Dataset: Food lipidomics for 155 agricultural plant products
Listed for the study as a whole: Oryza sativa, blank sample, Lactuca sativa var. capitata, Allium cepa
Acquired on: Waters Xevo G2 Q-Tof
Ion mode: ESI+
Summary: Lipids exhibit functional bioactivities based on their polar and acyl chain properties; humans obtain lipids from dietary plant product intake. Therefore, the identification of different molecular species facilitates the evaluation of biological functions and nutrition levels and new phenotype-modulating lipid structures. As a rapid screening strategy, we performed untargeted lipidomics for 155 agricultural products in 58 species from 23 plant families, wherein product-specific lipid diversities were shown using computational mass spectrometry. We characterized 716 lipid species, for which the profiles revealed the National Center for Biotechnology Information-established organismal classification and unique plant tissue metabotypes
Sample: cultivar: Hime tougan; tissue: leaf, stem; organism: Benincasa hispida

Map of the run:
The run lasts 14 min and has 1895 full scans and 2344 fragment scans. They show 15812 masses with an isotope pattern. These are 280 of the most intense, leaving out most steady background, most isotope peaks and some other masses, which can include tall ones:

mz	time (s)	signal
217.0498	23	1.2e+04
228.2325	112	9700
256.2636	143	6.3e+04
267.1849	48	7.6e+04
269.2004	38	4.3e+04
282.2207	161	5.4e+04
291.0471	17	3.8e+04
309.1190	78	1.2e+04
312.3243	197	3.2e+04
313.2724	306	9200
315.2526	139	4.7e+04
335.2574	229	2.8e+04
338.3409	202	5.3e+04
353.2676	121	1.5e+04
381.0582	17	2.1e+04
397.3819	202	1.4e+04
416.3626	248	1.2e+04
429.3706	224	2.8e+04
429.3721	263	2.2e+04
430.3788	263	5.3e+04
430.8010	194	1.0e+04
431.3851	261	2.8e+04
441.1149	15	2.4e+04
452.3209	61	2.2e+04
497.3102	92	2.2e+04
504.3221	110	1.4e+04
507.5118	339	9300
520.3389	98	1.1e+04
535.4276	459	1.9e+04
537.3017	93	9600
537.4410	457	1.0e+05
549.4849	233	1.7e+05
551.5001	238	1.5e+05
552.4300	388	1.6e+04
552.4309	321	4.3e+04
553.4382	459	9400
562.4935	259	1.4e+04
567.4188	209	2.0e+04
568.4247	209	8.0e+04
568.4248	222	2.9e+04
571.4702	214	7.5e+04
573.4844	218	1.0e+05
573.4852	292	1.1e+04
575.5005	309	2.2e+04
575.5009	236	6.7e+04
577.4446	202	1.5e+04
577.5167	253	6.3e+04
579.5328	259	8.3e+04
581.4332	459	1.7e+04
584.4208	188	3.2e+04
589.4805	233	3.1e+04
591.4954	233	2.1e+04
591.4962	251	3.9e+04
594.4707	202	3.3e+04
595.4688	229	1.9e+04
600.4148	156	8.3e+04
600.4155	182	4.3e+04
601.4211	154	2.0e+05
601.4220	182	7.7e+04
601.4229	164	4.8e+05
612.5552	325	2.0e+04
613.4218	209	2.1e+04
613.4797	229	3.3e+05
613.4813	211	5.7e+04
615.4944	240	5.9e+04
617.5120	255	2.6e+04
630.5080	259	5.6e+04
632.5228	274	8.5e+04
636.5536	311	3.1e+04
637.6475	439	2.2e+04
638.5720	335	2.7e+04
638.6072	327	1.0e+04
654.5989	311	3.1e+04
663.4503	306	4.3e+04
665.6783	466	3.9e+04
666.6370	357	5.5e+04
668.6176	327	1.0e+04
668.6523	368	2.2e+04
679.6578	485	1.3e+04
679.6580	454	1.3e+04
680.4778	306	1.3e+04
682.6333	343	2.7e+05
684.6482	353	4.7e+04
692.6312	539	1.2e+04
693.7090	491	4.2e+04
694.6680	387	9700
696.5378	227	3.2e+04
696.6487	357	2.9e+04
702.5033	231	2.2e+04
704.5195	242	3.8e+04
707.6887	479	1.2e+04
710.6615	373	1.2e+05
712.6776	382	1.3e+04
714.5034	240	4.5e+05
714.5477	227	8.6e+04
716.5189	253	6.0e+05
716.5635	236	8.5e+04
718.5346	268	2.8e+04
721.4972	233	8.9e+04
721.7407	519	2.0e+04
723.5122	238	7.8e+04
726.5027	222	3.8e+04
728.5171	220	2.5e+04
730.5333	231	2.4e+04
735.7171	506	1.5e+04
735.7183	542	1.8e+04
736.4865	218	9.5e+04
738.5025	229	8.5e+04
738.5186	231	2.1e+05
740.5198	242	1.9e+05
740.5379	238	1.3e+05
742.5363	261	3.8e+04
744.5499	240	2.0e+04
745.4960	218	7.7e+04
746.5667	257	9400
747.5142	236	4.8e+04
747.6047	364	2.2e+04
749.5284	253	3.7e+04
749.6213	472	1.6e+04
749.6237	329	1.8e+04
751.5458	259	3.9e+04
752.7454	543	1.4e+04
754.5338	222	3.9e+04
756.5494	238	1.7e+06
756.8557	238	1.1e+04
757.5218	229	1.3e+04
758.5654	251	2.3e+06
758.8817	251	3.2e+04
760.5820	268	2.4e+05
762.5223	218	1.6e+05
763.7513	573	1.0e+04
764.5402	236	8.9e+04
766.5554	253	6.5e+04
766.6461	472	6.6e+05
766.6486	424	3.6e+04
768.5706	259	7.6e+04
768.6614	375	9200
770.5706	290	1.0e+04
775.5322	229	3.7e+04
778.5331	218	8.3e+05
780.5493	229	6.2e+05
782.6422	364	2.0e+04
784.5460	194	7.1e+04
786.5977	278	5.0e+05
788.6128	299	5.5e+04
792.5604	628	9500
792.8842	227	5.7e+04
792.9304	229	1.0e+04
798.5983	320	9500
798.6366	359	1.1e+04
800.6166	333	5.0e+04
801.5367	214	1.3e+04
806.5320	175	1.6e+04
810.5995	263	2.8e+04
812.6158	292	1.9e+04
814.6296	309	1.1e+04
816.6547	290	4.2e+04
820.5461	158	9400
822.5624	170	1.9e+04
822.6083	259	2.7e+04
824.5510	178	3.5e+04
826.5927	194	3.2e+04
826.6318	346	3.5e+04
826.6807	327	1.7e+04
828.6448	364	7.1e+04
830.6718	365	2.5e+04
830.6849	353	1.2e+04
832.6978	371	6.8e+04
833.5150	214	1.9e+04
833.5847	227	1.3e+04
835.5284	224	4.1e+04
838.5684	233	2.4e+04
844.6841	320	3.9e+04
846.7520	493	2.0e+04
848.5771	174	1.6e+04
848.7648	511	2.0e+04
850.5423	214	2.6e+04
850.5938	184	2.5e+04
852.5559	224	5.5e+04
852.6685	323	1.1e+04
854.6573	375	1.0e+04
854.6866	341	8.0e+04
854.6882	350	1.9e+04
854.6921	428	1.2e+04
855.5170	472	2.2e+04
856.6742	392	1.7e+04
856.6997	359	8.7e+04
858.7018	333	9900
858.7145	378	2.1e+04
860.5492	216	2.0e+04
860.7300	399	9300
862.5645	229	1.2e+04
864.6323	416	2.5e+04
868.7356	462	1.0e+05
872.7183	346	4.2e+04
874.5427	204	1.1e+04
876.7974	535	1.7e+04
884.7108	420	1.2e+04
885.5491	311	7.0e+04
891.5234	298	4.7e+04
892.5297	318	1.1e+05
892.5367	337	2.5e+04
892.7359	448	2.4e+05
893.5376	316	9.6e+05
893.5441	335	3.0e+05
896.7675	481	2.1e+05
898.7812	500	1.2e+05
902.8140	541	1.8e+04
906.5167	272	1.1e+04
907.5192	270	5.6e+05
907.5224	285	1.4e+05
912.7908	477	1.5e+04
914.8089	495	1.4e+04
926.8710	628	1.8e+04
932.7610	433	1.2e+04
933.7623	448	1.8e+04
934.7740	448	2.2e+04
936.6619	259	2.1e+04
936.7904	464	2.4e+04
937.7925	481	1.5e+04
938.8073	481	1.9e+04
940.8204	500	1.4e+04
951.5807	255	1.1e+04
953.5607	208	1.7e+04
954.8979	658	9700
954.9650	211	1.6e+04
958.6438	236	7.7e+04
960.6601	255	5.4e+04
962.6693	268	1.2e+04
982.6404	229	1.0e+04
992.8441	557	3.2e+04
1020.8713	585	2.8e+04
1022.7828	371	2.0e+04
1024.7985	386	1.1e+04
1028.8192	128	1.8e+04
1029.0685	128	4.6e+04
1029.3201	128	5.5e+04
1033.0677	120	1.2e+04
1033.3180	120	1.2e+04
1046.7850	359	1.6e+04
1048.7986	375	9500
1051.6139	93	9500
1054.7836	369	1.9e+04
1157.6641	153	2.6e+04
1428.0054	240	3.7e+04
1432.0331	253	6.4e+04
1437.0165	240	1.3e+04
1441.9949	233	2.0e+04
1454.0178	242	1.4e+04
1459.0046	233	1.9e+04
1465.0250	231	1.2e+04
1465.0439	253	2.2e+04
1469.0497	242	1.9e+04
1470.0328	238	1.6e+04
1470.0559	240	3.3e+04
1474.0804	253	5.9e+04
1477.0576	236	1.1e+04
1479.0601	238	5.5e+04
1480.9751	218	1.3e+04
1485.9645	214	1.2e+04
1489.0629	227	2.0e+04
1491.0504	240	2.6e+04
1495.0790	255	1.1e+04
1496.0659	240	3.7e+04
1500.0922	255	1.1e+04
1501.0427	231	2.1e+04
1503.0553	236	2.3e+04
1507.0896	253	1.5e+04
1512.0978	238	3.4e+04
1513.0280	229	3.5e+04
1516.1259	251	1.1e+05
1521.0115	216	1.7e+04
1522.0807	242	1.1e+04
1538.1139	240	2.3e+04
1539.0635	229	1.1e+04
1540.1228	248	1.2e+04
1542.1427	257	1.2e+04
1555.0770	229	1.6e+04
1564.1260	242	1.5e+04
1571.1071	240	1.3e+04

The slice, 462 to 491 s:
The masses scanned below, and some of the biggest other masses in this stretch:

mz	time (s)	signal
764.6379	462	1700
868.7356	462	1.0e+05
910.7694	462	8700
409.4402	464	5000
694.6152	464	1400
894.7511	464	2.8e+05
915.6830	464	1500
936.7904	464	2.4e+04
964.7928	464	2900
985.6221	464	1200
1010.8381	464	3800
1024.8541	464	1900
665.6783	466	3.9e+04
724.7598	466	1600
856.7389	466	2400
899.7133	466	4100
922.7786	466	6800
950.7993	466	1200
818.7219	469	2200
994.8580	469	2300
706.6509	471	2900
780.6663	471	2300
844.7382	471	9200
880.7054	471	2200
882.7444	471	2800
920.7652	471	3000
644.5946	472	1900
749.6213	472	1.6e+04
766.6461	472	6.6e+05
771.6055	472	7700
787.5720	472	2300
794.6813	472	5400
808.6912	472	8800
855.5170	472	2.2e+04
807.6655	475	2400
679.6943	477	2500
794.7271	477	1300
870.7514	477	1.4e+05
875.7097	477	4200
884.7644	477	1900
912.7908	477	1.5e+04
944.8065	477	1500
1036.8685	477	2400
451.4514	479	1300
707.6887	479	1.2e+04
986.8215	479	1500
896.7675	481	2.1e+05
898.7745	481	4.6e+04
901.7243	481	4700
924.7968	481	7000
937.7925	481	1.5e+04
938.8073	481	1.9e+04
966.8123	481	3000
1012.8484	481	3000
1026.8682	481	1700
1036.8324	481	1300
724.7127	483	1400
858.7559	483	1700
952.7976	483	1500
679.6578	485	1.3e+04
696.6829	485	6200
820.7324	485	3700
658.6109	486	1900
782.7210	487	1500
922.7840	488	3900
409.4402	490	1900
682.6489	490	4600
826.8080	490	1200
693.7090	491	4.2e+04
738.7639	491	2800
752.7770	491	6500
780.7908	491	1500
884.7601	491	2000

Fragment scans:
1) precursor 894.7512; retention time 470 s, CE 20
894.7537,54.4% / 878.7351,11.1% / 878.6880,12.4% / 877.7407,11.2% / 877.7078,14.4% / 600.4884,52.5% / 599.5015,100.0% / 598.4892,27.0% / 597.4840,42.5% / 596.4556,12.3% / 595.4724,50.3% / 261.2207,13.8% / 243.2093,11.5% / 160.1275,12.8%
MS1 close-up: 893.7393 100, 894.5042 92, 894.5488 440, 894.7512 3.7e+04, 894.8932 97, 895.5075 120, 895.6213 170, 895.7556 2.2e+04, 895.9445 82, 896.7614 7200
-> Level 3: TG 54:7 | C57H96O6 | [M+NH4]+. Sum composition; the individual chains are not resolved.
Peaks:
m/z 243.2093 C18H27+
m/z 261.2207 C18H29O+
m/z 595.4724 C39H63O4+
m/z 597.4840 C39H65O4+
m/z 599.5015 C39H67O4+
m/z 878.7351 C57H98O6+•
m/z 894.7537 precursor

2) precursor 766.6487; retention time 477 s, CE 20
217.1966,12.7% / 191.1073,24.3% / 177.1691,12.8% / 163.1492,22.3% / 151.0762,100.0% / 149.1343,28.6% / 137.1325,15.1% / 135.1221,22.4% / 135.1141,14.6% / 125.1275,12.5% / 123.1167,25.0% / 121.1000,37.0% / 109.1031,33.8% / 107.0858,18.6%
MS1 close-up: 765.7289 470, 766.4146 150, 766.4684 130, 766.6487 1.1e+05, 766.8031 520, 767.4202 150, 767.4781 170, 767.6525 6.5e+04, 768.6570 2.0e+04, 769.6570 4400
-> [M+NH4]+ of C53H80O2; a weak lead is Plastoquinone, CC(C)=CCCC(C)=CCCC(C)=CCCC(C)=CCCC(C)=CCCC(C)=CCCC(C)=CCCC(C)=CCCC(C)=CCC1=CC(=O)C(C)=C(C)C1=O or something close to it. (p = 0.51). Likely class: Prenol lipids. A better scan would help confirm this.
Peaks:
m/z 107.0858 C8H11+
m/z 123.1167 C9H15+
m/z 137.1325 C10H17+
m/z 151.0762 C9H11O2+
m/z 163.1492 C12H19+
m/z 191.1073 C12H15O2+
m/z 217.1966 C16H25+
Candidates for C53H80O2 [M+NH4]+, with the chance of each:
0.28 Plastoquinone, CC(C)=CCCC(C)=CCCC(C)=CCCC(C)=CCCC(C)=CCCC(C)=CCCC(C)=CCCC(C)=CCCC(C)=CCC1=CC(=O)C(C)=C(C)C1=O
0.05 CC(C)=CCCC(C)=CCCC(C)=CCCC(C)=CCCC(C)=CCCC=C(C)CCC(C)=CCCC(C)=CCCC(C)=CCC1=CC(=O)C(C)=C(C)C1=O
0.03 CC(C)=CCCC(C)=CCCC(C)=CCCC(C)=CCCC(C)=CCCC(C)=CCCC(C)=CCCC(C)=CCCC(C)=CCCC1=CC(=O)C=C(C)C1=O
0.64 none of these

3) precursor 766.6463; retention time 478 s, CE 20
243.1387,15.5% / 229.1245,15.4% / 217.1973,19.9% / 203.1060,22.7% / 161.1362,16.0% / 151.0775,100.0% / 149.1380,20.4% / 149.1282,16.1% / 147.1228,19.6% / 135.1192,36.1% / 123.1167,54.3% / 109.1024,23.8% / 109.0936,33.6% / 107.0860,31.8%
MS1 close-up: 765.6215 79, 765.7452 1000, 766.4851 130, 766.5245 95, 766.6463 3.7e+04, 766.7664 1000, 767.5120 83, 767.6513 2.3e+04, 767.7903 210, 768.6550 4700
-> Tentative composition C53H84NO2+. A better scan would help confirm this. Much of the strong signal is not assigned to this ion.

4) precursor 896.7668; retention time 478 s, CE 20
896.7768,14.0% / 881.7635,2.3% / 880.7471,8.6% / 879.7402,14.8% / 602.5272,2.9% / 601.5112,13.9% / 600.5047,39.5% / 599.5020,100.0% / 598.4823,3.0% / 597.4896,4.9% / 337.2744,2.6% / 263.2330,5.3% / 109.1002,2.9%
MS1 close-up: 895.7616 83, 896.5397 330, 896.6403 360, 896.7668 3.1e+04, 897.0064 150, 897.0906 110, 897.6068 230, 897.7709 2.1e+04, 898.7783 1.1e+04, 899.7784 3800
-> Level 3: TG 54:6 | C57H98O6 | [M+NH4]+.
Peaks:
m/z 597.4896 C39H65O4+
m/z 599.5020 C39H67O4+
m/z 879.7402 C57H99O6+
m/z 896.7768 precursor

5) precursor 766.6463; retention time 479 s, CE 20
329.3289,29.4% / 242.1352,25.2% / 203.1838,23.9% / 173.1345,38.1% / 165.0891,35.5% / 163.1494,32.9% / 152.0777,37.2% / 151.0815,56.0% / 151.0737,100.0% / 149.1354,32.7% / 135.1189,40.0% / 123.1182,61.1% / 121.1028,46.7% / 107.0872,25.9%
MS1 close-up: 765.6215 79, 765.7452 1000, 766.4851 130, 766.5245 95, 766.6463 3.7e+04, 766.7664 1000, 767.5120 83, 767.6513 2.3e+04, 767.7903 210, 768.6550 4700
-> Tentative composition C53H84NO2+. A better scan would help confirm this. Much of the strong signal is not assigned to this ion.

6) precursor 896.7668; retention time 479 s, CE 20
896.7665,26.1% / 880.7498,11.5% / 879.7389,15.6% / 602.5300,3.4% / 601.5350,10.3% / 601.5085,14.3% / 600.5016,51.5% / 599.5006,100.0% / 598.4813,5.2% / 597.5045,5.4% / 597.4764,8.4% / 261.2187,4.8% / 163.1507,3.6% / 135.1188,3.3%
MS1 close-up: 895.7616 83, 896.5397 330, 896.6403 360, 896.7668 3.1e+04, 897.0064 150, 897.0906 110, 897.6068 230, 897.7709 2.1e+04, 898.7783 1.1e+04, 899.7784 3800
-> The ion is C57H102NO6+. (p = 1.00).
Peaks:
m/z 598.4813 C38H64NO4+
m/z 599.5006 C39H67O4+
m/z 600.5016 C38H66NO4+
m/z 601.5085 C38H67NO4+•
m/z 879.7389 C57H99O6+
m/z 880.7498 C57H100O6+•
m/z 896.7665 precursor

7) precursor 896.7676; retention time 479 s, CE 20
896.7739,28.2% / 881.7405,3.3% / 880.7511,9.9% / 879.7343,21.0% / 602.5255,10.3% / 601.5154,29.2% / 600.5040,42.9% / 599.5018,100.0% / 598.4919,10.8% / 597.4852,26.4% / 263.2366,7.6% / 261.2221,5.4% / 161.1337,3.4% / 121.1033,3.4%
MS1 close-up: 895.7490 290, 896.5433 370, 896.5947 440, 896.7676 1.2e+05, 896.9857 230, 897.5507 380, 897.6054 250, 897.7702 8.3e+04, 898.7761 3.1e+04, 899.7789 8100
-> The ion is C57H102NO6+. (p = 1.00).
Peaks:
m/z 261.2221 C18H29O+
m/z 263.2366 C18H31O+
m/z 597.4852 C39H65O4+
m/z 598.4919 C39H66O4+•
m/z 599.5018 C39H67O4+
m/z 601.5154 C39H69O4+
m/z 602.5255 C39H70O4+•
m/z 896.7739 precursor

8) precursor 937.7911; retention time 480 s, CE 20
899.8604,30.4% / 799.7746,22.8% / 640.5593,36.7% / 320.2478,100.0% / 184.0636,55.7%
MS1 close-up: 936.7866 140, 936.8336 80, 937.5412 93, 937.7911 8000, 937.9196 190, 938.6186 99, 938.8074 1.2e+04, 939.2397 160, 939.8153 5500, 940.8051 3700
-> The ion is C59H105N2O6+. Another ion of the same compound would help confirm this. (p = 0.95).
Peaks:
m/z 184.0636 C11H8N2O+•

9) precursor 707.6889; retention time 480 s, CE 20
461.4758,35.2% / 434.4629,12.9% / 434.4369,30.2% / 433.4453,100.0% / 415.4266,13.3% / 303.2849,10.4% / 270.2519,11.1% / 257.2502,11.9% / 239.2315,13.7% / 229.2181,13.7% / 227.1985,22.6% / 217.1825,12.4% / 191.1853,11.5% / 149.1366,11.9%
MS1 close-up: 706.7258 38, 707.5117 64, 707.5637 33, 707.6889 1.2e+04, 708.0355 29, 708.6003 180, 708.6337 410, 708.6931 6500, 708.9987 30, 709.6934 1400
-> No formula scored well. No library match.

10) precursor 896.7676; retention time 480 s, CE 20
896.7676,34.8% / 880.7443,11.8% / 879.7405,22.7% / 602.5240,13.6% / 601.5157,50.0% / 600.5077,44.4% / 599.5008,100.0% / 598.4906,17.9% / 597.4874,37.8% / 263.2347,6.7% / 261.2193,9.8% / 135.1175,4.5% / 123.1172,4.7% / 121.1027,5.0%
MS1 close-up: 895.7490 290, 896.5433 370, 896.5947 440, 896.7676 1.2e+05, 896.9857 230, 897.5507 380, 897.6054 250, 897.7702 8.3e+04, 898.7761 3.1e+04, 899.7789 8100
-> Level 3: TG 54:6 | C57H98O6 | [M+NH4]+. Sum composition; the individual chains are not resolved.
Peaks:
m/z 123.1172 C9H15+
m/z 135.1175 C10H15+
m/z 597.4874 C39H65O4+
m/z 599.5008 C39H67O4+
m/z 600.5077 C39H68O4+•
m/z 601.5157 C39H69O4+
m/z 602.5240 C39H70O4+•
m/z 879.7405 C57H99O6+
m/z 880.7443 C56H98NO6+
m/z 896.7676 precursor

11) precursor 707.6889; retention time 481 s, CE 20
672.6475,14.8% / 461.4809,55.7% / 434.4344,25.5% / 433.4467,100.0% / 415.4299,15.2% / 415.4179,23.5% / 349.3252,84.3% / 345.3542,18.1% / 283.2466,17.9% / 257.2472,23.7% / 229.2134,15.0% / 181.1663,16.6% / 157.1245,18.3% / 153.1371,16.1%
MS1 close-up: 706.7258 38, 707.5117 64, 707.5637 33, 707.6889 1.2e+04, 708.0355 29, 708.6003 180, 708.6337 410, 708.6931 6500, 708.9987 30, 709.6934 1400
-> No formula scored well. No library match.

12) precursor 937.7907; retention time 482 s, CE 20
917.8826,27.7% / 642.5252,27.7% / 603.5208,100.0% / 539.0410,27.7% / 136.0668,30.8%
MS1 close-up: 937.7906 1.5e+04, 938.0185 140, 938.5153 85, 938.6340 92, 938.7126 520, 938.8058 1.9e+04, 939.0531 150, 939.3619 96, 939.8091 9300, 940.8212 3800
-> The ion is C59H105N2O6+. Another ion of the same compound would help confirm this. (p = 0.98).
Peaks:
m/z 642.5252 C41H70O5+•

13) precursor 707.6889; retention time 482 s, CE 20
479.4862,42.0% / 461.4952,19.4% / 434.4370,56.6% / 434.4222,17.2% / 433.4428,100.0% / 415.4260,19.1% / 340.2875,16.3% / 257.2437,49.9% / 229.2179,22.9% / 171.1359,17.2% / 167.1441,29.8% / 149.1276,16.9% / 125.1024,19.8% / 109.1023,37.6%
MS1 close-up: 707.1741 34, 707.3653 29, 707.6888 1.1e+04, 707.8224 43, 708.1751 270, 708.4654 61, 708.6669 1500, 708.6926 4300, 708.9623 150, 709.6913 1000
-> Tentative composition C46H91O4+.

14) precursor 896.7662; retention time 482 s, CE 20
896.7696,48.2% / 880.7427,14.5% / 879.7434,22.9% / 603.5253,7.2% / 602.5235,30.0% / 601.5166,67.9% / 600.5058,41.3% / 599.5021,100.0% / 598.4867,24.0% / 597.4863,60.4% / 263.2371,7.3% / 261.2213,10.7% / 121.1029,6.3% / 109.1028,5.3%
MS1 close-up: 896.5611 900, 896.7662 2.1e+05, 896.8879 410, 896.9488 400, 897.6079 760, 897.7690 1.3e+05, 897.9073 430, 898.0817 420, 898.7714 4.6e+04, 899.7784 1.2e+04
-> The ion is C57H102NO6+. (p = 1.00). Likely class: Glycerolipids.
Peaks:
m/z 261.2213 C18H29O+
m/z 263.2371 C18H31O+
m/z 597.4863 C39H65O4+
m/z 599.5021 C39H67O4+
m/z 601.5166 C39H69O4+
m/z 602.5235 C39H70O4+•
m/z 879.7434 C57H99O6+
m/z 880.7427 C56H98NO6+
m/z 896.7696 precursor

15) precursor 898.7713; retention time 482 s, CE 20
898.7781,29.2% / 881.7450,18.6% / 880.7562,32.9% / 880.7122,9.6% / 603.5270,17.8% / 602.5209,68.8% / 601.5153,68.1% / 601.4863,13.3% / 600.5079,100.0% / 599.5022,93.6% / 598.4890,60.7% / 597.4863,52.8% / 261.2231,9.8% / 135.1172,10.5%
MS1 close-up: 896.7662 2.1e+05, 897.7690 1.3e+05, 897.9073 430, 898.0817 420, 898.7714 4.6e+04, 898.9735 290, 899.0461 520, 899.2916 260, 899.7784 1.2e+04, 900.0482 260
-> Tentative composition C57H102NO6+.

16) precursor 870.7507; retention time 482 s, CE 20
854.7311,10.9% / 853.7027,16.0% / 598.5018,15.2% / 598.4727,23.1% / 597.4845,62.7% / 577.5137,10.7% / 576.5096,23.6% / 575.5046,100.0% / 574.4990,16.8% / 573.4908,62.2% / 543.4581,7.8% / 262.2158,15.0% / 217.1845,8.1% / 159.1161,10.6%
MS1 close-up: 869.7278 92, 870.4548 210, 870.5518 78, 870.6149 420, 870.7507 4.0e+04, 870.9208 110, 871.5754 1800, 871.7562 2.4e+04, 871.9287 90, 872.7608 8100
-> triacylglycerol; TG 52:5; C55H96O6; [M+NH4]+. Sum composition; the individual chains are not resolved.
Peaks:
m/z 159.1161 C12H15+
m/z 262.2158 C17H28NO+
m/z 573.4908 C37H65O4+
m/z 574.4990 C37H66O4+•
m/z 575.5046 C37H67O4+
m/z 597.4845 C39H65O4+
m/z 598.5018 C35H68NO6+
m/z 854.7311 C55H98O6+•

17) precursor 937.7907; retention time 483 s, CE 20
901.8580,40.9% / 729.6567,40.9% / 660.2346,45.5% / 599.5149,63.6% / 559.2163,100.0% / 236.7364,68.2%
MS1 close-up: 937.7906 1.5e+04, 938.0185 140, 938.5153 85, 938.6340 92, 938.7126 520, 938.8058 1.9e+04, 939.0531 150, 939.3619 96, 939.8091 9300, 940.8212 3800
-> The ion is C59H105N2O6+. Another ion of the same compound would help confirm this. Much of the strong signal is not assigned to this ion.

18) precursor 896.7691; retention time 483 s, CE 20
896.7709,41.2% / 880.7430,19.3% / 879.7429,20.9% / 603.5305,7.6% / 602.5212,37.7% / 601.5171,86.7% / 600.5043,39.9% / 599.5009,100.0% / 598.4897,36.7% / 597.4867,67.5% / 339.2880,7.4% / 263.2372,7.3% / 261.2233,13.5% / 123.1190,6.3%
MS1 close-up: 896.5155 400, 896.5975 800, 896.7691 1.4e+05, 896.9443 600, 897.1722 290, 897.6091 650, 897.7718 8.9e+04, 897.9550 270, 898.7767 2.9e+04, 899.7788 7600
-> [M+NH4]+ of TG 54:6, C57H98O6 (rule-based lipid annotation).
Peaks:
m/z 263.2372 C18H31O+
m/z 339.2880 C21H39O3+
m/z 597.4867 C39H65O4+
m/z 599.5009 C39H67O4+
m/z 601.5171 C39H69O4+
m/z 879.7429 C57H99O6+
m/z 880.7430 C56H98NO6+
m/z 896.7709 precursor

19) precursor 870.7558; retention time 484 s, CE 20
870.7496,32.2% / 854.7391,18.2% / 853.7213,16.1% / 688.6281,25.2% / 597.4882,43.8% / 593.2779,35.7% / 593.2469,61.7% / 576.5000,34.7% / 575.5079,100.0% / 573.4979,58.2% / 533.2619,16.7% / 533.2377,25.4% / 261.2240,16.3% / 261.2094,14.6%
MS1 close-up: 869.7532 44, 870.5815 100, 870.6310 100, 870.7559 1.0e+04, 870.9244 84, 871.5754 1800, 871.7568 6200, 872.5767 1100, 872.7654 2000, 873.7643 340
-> Tentative composition C55H100NO6+.

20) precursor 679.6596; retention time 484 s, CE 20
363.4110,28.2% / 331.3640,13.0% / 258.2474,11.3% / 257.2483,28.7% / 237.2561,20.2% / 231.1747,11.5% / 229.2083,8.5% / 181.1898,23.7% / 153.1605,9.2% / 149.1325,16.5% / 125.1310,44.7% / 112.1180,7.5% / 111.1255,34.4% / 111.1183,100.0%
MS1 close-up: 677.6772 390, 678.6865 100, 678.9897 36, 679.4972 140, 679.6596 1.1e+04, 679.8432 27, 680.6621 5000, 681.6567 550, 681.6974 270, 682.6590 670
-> Low-mass fragments fit 149.1325 C11H17+. No formula scored well. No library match.

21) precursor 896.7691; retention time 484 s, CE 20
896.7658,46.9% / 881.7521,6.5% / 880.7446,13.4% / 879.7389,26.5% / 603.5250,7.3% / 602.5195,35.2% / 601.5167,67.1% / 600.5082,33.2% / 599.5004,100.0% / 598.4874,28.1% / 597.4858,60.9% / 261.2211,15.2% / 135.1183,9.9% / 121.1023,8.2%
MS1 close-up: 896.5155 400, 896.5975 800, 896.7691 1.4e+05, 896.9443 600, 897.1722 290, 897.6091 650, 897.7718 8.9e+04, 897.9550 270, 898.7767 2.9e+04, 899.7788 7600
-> Level 3: TG 54:6 | C57H98O6 | [M+NH4]+.
Peaks:
m/z 121.1023 C9H13+
m/z 261.2211 C18H29O+
m/z 597.4858 C39H65O4+
m/z 599.5004 C39H67O4+
m/z 600.5082 C39H68O4+•
m/z 601.5167 C39H69O4+
m/z 879.7389 C57H99O6+
m/z 880.7446 C56H98NO6+
m/z 896.7658 precursor

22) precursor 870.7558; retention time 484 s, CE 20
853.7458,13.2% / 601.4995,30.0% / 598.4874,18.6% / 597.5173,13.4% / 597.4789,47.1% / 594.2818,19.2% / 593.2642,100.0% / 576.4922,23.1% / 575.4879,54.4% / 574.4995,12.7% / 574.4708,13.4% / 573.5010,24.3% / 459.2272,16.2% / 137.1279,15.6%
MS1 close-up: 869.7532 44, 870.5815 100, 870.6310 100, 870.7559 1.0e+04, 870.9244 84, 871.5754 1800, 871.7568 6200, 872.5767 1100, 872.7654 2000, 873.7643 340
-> The ion is C55H100NO6+. A better scan would help confirm this. Much of the strong signal is not assigned to this ion.

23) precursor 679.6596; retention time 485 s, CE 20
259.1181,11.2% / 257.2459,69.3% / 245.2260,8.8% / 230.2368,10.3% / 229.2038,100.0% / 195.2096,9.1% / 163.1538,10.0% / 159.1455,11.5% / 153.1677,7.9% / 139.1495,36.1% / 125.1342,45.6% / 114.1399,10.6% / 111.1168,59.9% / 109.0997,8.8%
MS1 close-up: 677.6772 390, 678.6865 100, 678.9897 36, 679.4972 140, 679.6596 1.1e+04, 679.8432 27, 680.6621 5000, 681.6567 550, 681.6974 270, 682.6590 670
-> Low-mass fragments fit 111.1168 C8H15+. No formula scored well. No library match.

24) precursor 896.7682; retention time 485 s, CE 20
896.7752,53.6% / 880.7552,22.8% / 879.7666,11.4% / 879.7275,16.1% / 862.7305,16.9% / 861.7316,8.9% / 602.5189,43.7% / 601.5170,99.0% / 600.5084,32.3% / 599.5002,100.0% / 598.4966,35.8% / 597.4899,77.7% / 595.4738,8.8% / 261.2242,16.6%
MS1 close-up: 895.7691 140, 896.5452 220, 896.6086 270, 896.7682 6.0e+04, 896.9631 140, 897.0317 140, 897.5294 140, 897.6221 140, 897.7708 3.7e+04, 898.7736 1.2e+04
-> [M+NH4]+ of TG 54:6, C57H98O6 (rule-based lipid annotation).
Peaks:
m/z 595.4738 C39H63O4+
m/z 597.4899 C39H65O4+
m/z 598.4966 C39H66O4+•
m/z 599.5002 C39H67O4+
m/z 600.5084 C39H68O4+•
m/z 601.5170 C39H69O4+
m/z 861.7316 C57H97O5+
m/z 862.7305 C56H96NO5+
m/z 879.7666 C57H101NO5+•
m/z 880.7552 C57H100O6+•
m/z 896.7752 precursor

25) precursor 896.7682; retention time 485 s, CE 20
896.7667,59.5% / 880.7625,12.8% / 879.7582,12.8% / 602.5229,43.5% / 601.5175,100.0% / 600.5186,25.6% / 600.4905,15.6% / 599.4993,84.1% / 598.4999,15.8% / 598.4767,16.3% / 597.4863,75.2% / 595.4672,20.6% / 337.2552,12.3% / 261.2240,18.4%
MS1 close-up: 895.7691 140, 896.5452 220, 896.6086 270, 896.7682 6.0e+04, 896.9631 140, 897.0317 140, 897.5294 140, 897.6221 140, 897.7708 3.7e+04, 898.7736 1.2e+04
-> The ion is C57H102NO6+. (p = 0.99).
Peaks:
m/z 597.4863 C39H65O4+
m/z 599.4993 C39H67O4+
m/z 600.5186 C35H70NO6+
m/z 601.5175 C39H69O4+
m/z 896.7667 precursor

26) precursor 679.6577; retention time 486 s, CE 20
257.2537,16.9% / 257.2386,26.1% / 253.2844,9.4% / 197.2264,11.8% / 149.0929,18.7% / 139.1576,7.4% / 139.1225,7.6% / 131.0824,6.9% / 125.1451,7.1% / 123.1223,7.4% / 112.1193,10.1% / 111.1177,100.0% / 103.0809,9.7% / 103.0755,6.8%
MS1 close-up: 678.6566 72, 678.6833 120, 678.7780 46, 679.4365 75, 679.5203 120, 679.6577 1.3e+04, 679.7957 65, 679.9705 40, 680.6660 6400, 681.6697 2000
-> Tentative composition C44H87O4+. (p = 0.58).
Peaks:
m/z 103.0755 C5H11O2+
m/z 111.1177 C8H15+
m/z 197.2264 C14H29+

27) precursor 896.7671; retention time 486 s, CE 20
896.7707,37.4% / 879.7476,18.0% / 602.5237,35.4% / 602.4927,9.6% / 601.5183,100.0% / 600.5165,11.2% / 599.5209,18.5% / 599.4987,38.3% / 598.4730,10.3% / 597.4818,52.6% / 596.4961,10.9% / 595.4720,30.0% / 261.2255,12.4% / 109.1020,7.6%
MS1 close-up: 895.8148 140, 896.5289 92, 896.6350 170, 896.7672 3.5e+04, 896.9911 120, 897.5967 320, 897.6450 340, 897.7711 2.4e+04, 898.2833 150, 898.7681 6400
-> triacylglycerol; TG 54:6; C57H98O6; [M+NH4]+.
Peaks:
m/z 109.1020 C8H13+
m/z 595.4720 C39H63O4+
m/z 599.5209 C36H71O6+
m/z 600.5165 C35H70NO6+
m/z 601.5183 C39H69O4+
m/z 879.7476 C57H99O6+
m/z 896.7707 precursor

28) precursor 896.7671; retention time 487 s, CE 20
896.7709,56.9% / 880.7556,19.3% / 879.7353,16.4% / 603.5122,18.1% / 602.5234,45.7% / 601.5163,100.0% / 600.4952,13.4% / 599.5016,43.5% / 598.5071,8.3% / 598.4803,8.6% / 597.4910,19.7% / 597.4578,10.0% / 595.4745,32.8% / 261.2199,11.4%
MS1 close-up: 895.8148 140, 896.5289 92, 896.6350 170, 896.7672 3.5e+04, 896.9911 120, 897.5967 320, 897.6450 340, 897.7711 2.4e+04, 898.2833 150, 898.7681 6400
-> Level 3: TG 54:6 | C57H98O6 | [M+NH4]+.
Peaks:
m/z 261.2199 C18H29O+
m/z 595.4745 C39H63O4+
m/z 597.4910 C39H65O4+
m/z 598.4803 C38H64NO4+
m/z 598.5071 C35H68NO6+
m/z 599.5016 C39H67O4+
m/z 600.4952 C38H66NO4+
m/z 601.5163 C39H69O4+
m/z 602.5234 C39H70O4+•
m/z 880.7556 C57H100O6+•
m/z 896.7709 precursor

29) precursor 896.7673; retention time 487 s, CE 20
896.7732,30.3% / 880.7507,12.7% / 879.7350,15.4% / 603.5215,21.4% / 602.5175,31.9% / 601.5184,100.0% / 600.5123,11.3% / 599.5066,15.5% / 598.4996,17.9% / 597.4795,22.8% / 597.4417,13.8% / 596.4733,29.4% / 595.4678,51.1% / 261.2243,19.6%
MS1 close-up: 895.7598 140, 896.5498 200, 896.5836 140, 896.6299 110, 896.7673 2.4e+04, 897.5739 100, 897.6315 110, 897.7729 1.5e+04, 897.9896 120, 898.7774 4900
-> The ion is C57H102NO6+. (p = 0.99).
Peaks:
m/z 597.4417 C37H59NO5+•
m/z 598.4996 C39H66O4+•
m/z 599.5066 C39H67O4+
m/z 600.5123 C39H68O4+•
m/z 601.5184 C39H69O4+
m/z 602.5175 C38H68NO4+
m/z 880.7507 C57H100O6+•
m/z 896.7732 precursor

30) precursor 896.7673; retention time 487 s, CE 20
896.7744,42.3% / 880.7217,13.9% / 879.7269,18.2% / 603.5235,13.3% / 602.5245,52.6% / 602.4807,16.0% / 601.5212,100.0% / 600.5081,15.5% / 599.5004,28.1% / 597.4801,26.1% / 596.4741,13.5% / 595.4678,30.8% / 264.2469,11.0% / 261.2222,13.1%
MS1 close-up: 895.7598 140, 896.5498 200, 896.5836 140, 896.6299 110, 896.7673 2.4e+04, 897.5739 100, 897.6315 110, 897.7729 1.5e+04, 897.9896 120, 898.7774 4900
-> triacylglycerol; TG 54:6; C57H98O6; [M+NH4]+.
Peaks:
m/z 261.2222 C18H29O+
m/z 599.5004 C39H67O4+
m/z 600.5081 C39H68O4+•
m/z 601.5212 C39H69O4+
m/z 602.4807 C37H64NO5+
m/z 602.5245 C39H70O4+•
m/z 603.5235 C38H69NO4+•
m/z 896.7744 precursor

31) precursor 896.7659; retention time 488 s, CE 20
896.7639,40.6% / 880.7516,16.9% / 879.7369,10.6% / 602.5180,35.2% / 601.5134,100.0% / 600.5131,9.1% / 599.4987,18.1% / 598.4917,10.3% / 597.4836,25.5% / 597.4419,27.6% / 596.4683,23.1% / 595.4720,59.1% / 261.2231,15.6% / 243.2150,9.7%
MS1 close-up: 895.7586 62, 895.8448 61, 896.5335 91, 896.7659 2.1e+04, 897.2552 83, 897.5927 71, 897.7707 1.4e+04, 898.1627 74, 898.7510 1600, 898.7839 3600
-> The ion is C57H102NO6+. (p = 0.99). Likely class: Glycerolipids.
Peaks:
m/z 261.2231 C18H29O+
m/z 595.4720 C39H63O4+
m/z 596.4683 C38H62NO4+
m/z 597.4419 C37H59NO5+•
m/z 597.4836 C39H65O4+
m/z 598.4917 C39H66O4+•
m/z 880.7516 C57H100O6+•
m/z 896.7639 precursor

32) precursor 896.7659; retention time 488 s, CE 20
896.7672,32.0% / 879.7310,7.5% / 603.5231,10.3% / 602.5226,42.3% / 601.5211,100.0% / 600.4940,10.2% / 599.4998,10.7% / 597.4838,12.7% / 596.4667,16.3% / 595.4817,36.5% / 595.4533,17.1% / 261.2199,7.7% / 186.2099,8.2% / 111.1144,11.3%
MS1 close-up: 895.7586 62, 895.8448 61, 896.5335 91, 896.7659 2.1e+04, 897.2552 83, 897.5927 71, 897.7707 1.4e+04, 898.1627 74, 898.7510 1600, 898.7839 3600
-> The ion is C57H102NO6+. (p = 0.97).
Peaks:
m/z 261.2199 C18H29O+
m/z 595.4817 C35H65NO6+•
m/z 596.4667 C38H62NO4+
m/z 597.4838 C39H65O4+
m/z 599.4998 C39H67O4+
m/z 601.5211 C39H69O4+
m/z 896.7672 precursor

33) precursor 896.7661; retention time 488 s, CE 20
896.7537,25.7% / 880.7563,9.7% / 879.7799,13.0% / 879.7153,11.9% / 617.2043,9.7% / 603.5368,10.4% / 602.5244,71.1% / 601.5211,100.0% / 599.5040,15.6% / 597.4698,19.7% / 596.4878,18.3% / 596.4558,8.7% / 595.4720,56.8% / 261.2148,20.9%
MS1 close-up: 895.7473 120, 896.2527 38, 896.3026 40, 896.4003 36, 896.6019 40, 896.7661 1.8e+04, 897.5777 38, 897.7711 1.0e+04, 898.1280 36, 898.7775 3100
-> Level 3: TG 54:6 | C57H98O6 | [M+NH4]+.
Peaks:
m/z 595.4720 C39H63O4+
m/z 596.4878 C35H66NO6+
m/z 599.5040 C39H67O4+
m/z 601.5211 C39H69O4+
m/z 602.5244 C39H70O4+•
m/z 603.5368 C39H71O4+

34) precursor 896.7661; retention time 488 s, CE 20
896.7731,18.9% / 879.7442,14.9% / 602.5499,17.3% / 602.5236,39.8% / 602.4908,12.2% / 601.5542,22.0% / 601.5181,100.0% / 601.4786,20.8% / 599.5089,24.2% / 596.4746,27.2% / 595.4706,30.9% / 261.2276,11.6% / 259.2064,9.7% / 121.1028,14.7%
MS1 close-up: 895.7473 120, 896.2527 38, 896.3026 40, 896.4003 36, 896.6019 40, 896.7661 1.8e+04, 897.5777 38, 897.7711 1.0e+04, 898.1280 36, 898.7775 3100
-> The ion is C57H102NO6+. (p = 0.97). Likely class: Glycerolipids.
Peaks:
m/z 259.2064 C18H27O+
m/z 595.4706 C39H63O4+
m/z 601.4786 C38H65O5+
m/z 601.5181 C39H69O4+
m/z 601.5542 C40H73O3+
m/z 602.4908 C38H66O5+•
m/z 602.5499 C39H72NO3+
m/z 879.7442 C57H99O6+
m/z 896.7731 precursor

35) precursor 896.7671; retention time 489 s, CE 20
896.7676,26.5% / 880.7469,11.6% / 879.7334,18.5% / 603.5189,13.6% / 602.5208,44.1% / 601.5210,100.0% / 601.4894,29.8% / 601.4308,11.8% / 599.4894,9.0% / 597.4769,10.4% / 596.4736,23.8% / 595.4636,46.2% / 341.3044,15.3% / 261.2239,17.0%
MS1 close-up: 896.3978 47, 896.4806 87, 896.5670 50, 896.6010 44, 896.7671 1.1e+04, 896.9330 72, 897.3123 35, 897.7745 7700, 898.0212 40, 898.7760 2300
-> The ion is C57H102NO6+. (p = 0.96).
Peaks:
m/z 341.3044 C21H41O3+
m/z 595.4636 C38H61NO4+•
m/z 601.4308 C36H59NO6+•
m/z 601.5210 C39H69O4+
m/z 603.5189 C38H69NO4+•
m/z 880.7469 C57H100O6+•
m/z 896.7676 precursor

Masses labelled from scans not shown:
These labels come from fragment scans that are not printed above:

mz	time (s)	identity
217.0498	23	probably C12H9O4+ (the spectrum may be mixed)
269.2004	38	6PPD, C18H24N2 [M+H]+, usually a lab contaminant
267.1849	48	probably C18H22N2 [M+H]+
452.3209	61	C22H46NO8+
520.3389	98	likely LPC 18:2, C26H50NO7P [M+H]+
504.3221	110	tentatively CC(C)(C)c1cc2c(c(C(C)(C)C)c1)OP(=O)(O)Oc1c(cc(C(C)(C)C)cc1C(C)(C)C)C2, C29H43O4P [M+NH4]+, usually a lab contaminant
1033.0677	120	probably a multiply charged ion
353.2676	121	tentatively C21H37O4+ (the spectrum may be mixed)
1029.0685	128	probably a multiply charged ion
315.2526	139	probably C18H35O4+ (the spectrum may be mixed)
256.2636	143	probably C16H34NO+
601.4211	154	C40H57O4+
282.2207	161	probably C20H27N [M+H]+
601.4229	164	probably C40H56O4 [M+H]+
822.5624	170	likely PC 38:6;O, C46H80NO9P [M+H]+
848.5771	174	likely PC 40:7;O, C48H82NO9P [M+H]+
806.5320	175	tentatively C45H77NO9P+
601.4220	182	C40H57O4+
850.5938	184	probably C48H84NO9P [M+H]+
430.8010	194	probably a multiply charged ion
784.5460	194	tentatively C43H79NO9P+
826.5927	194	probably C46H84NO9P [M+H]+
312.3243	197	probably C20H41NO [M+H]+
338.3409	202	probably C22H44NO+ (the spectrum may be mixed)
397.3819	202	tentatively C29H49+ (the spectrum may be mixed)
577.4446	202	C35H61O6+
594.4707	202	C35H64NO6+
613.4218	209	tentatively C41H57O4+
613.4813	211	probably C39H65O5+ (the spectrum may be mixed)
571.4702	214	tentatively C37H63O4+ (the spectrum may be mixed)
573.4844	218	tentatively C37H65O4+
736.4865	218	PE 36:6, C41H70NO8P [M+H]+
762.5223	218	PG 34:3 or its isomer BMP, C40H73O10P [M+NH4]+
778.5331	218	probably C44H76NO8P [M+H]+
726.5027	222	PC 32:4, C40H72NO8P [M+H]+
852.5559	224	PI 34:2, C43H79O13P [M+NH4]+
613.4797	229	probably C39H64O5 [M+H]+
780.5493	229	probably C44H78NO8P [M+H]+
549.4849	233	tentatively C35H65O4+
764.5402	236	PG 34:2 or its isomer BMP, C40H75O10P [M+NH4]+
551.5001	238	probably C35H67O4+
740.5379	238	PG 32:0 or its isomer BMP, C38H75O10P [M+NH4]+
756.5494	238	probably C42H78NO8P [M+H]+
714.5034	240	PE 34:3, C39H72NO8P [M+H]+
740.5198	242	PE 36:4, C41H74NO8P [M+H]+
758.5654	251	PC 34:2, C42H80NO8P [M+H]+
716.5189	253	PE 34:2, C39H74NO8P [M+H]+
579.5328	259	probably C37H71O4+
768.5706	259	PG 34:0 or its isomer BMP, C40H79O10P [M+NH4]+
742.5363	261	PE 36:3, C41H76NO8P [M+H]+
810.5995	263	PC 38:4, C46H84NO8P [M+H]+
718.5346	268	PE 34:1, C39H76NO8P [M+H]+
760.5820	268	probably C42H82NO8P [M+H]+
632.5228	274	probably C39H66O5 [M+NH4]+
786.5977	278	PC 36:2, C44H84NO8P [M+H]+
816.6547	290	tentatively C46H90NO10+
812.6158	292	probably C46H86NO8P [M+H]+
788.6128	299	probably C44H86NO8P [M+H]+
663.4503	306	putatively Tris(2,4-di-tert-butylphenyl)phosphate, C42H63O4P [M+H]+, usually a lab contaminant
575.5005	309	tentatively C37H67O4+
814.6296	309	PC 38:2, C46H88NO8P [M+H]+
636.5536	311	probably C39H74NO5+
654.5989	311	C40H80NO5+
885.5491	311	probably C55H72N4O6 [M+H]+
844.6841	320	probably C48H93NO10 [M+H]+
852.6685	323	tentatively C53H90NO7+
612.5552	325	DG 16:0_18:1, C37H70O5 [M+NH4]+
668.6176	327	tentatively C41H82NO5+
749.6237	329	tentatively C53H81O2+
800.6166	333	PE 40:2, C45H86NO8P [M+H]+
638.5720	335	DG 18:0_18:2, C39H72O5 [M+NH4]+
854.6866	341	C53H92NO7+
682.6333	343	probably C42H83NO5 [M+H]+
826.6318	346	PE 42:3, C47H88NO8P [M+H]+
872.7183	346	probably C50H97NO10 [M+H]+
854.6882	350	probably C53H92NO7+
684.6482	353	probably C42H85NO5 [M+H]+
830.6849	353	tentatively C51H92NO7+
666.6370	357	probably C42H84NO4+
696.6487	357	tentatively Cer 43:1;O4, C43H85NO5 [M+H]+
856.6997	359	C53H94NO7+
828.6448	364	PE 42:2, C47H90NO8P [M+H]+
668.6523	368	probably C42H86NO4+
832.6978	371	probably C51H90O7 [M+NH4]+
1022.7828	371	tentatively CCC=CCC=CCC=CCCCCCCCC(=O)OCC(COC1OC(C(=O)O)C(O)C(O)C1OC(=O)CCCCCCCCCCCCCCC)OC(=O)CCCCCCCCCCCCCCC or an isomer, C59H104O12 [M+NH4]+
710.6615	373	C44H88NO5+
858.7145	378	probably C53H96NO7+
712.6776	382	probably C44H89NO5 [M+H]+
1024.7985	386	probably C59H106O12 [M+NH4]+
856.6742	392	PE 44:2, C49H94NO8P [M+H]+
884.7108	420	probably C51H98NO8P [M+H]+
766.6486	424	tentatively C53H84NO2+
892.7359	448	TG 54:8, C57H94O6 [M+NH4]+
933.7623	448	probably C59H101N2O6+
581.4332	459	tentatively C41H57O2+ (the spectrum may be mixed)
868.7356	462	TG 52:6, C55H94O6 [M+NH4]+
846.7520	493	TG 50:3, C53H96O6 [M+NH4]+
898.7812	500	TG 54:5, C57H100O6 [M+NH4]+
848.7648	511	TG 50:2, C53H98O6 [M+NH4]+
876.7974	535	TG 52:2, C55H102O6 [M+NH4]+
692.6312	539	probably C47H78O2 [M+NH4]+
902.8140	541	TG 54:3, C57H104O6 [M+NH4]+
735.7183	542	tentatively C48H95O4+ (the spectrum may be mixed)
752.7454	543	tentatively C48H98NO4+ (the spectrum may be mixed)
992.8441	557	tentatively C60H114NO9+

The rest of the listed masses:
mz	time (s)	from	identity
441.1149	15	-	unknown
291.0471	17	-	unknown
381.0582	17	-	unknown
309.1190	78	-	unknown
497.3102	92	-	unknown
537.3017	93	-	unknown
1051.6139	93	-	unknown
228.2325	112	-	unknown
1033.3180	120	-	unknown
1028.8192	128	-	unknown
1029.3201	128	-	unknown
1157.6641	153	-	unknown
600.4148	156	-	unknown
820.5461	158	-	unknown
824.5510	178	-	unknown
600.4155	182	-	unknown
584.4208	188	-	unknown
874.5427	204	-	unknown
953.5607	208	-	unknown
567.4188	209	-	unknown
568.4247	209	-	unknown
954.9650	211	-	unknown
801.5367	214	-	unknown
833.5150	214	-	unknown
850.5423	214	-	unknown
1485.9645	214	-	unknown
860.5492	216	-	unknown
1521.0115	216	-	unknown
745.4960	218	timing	probably [M+H]+ of the molecule that gives 762.5223 (PG 34:3 or its isomer BMP)
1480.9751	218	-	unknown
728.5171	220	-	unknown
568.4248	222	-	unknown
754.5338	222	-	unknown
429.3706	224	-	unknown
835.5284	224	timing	probably [M+H]+ of the molecule that gives 852.5559 (PI 34:2)
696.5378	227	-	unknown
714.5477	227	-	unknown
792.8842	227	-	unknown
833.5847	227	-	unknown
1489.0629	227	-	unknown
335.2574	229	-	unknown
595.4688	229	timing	probably [M+H-H2O]+ of the molecule that gives 613.4797 (C39H64O5)
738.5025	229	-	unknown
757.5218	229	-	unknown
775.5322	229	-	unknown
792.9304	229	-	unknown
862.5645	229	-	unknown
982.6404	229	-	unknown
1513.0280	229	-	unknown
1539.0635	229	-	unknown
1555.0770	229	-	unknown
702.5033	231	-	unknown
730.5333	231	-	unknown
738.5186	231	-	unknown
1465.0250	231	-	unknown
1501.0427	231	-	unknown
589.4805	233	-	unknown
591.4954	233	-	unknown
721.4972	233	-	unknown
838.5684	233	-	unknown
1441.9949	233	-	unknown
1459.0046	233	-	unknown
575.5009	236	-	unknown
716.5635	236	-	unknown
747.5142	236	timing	probably [M+H]+ of the molecule that gives 764.5402 (PG 34:2 or its isomer BMP)
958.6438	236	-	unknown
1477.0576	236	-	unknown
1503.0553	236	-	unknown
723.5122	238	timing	probably [M+H]+ of the molecule that gives 740.5379 (PG 32:0 or its isomer BMP)
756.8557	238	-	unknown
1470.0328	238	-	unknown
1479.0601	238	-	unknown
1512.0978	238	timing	probably [2M+H]+ of the molecule that gives 756.5494 (C42H78NO8P)
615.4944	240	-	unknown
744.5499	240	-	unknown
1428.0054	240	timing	probably [2M+H]+ of the molecule that gives 714.5034 (PE 34:3)
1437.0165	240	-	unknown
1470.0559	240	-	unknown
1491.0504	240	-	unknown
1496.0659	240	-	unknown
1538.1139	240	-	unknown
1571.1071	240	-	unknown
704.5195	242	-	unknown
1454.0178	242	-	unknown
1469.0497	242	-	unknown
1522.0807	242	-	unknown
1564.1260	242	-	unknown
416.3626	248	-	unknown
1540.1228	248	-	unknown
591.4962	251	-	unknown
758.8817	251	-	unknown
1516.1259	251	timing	probably [2M+H]+ of the molecule that gives 758.5654 (PC 34:2)
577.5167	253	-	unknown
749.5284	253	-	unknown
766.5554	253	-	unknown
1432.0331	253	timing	probably [2M+H]+ of the molecule that gives 716.5189 (PE 34:2)
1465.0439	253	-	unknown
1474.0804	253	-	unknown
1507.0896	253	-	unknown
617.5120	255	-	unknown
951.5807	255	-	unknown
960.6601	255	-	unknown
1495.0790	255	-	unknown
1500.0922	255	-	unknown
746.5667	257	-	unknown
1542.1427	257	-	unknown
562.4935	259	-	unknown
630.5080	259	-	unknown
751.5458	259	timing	probably [M+H]+ of the molecule that gives 768.5706 (PG 34:0 or its isomer BMP)
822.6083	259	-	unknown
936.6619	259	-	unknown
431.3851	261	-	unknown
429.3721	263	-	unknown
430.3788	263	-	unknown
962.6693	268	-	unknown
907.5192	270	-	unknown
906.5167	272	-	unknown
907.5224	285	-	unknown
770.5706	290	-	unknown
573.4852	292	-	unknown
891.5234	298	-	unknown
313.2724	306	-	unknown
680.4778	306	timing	probably [M+NH4]+ of the molecule that gives 663.4503 (putatively Tris(2,4-di-tert-butylphenyl)phosphate), usually a lab contaminant
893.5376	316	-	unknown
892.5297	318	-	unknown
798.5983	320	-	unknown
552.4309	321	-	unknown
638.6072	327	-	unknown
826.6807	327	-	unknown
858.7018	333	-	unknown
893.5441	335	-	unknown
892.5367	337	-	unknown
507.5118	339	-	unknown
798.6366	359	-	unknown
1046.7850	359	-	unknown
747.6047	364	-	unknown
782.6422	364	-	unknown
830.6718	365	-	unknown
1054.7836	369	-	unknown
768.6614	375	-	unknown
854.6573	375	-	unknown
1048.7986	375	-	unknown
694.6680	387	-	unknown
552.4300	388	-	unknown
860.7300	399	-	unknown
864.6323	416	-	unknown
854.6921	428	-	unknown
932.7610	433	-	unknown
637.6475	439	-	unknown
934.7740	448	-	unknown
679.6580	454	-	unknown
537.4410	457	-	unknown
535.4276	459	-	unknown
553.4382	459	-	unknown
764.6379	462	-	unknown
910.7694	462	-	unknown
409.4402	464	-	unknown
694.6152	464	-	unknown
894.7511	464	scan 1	TG 54:7, C57H96O6 [M+NH4]+
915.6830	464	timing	probably [M+K]+ of the molecule that gives 894.7511 (TG 54:7)
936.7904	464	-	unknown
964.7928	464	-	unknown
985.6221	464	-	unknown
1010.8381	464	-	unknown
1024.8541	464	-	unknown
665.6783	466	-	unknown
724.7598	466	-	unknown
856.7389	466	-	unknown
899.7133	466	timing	probably [M+Na]+ of the molecule that gives 894.7511 (TG 54:7)
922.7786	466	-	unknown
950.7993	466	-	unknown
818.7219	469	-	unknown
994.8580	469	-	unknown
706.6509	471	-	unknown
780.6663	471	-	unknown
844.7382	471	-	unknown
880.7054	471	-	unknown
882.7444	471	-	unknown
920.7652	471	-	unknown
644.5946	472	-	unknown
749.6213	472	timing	probably [M+H]+ of the molecule that gives 766.6461 (tentatively Plastoquinone or an isomer)
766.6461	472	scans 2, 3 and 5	tentatively Plastoquinone or an isomer, C53H80O2 [M+NH4]+
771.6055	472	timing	probably [M+Na]+ of the molecule that gives 766.6461 (tentatively Plastoquinone or an isomer)
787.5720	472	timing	probably [M+K]+ of the molecule that gives 766.6461 (tentatively Plastoquinone or an isomer)
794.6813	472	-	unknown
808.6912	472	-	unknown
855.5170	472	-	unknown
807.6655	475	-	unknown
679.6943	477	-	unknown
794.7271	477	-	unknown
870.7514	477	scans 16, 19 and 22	TG 52:5, C55H96O6 [M+NH4]+
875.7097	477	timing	probably [M+Na]+ of the molecule that gives 870.7514 (TG 52:5)
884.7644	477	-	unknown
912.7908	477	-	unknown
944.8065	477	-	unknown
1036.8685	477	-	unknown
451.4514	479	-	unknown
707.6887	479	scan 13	tentatively C46H91O4+
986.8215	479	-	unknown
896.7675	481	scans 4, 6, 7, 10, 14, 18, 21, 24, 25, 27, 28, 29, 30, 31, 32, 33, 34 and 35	TG 54:6, C57H98O6 [M+NH4]+
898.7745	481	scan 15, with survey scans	probably an isotope peak of 896.7675
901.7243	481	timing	probably [M+Na]+ of the molecule that gives 896.7675 (TG 54:6)
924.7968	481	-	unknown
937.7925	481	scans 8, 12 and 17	probably C59H105N2O6+
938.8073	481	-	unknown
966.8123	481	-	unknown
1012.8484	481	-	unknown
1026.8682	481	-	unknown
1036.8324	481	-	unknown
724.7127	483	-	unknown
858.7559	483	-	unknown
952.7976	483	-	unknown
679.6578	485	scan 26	tentatively C44H87O4+
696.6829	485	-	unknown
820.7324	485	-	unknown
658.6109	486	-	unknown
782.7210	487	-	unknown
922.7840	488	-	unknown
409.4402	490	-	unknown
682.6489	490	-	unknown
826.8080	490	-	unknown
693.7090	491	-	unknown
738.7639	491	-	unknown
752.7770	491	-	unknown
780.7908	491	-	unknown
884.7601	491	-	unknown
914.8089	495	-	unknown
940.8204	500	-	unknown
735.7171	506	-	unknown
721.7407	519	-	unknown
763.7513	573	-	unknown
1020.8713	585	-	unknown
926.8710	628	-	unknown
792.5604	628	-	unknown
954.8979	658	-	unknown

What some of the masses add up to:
- At 218 s, 2 masses probably come from one molecule, PG 34:3 or its isomer BMP (C40H73O10P): 762.5223 [M+NH4]+ and 745.4960 [M+H]+.
- At 224 s, 2 masses probably come from one molecule, PI 34:2 (C43H79O13P): 852.5559 [M+NH4]+ and 835.5284 [M+H]+.
- At 229 s, 2 masses probably come from one molecule, C39H64O5: 613.4797 [M+H]+ and 595.4688 [M+H-H2O]+.
- At 236 s, 2 masses probably come from one molecule, PG 34:2 or its isomer BMP (C40H75O10P): 764.5402 [M+NH4]+ and 747.5142 [M+H]+.
- At 238 s, 2 masses probably come from one molecule, PG 32:0 or its isomer BMP (C38H75O10P): 740.5379 [M+NH4]+ and 723.5122 [M+H]+.
- At 238 s, 2 masses probably come from one molecule, C42H78NO8P: 756.5494 [M+H]+ and 1512.0978 [2M+H]+.
- At 240 s, 2 masses probably come from one molecule, PE 34:3 (C39H72NO8P): 714.5034 [M+H]+ and 1428.0054 [2M+H]+.
- At 251 s, 2 masses probably come from one molecule, PC 34:2 (C42H80NO8P): 758.5654 [M+H]+ and 1516.1259 [2M+H]+.
- At 253 s, 2 masses probably come from one molecule, PE 34:2 (C39H74NO8P): 716.5189 [M+H]+ and 1432.0331 [2M+H]+.
- At 259 s, 2 masses probably come from one molecule, PG 34:0 or its isomer BMP (C40H79O10P): 768.5706 [M+NH4]+ and 751.5458 [M+H]+.
- At 306 s, 2 masses probably come from one molecule, putatively Tris(2,4-di-tert-butylphenyl)phosphate (C42H63O4P), usually a lab contaminant: 663.4503 [M+H]+ and 680.4778 [M+NH4]+.
- At 464 s, 3 masses probably come from one molecule, TG 54:7 (C57H96O6): 894.7511 [M+NH4]+, 899.7133 [M+Na]+ and 915.6830 [M+K]+.
- At 472 s, 4 masses probably come from one molecule, tentatively Plastoquinone or an isomer (C53H80O2): 766.6461 [M+NH4]+, 749.6213 [M+H]+, 771.6055 [M+Na]+ and 787.5720 [M+K]+.
- At 477 s, 2 masses probably come from one molecule, TG 52:5 (C55H96O6): 870.7514 [M+NH4]+ and 875.7097 [M+Na]+.
- At 481 s, 2 masses probably come from one molecule, TG 54:6 (C57H98O6): 896.7675 [M+NH4]+ and 901.7243 [M+Na]+.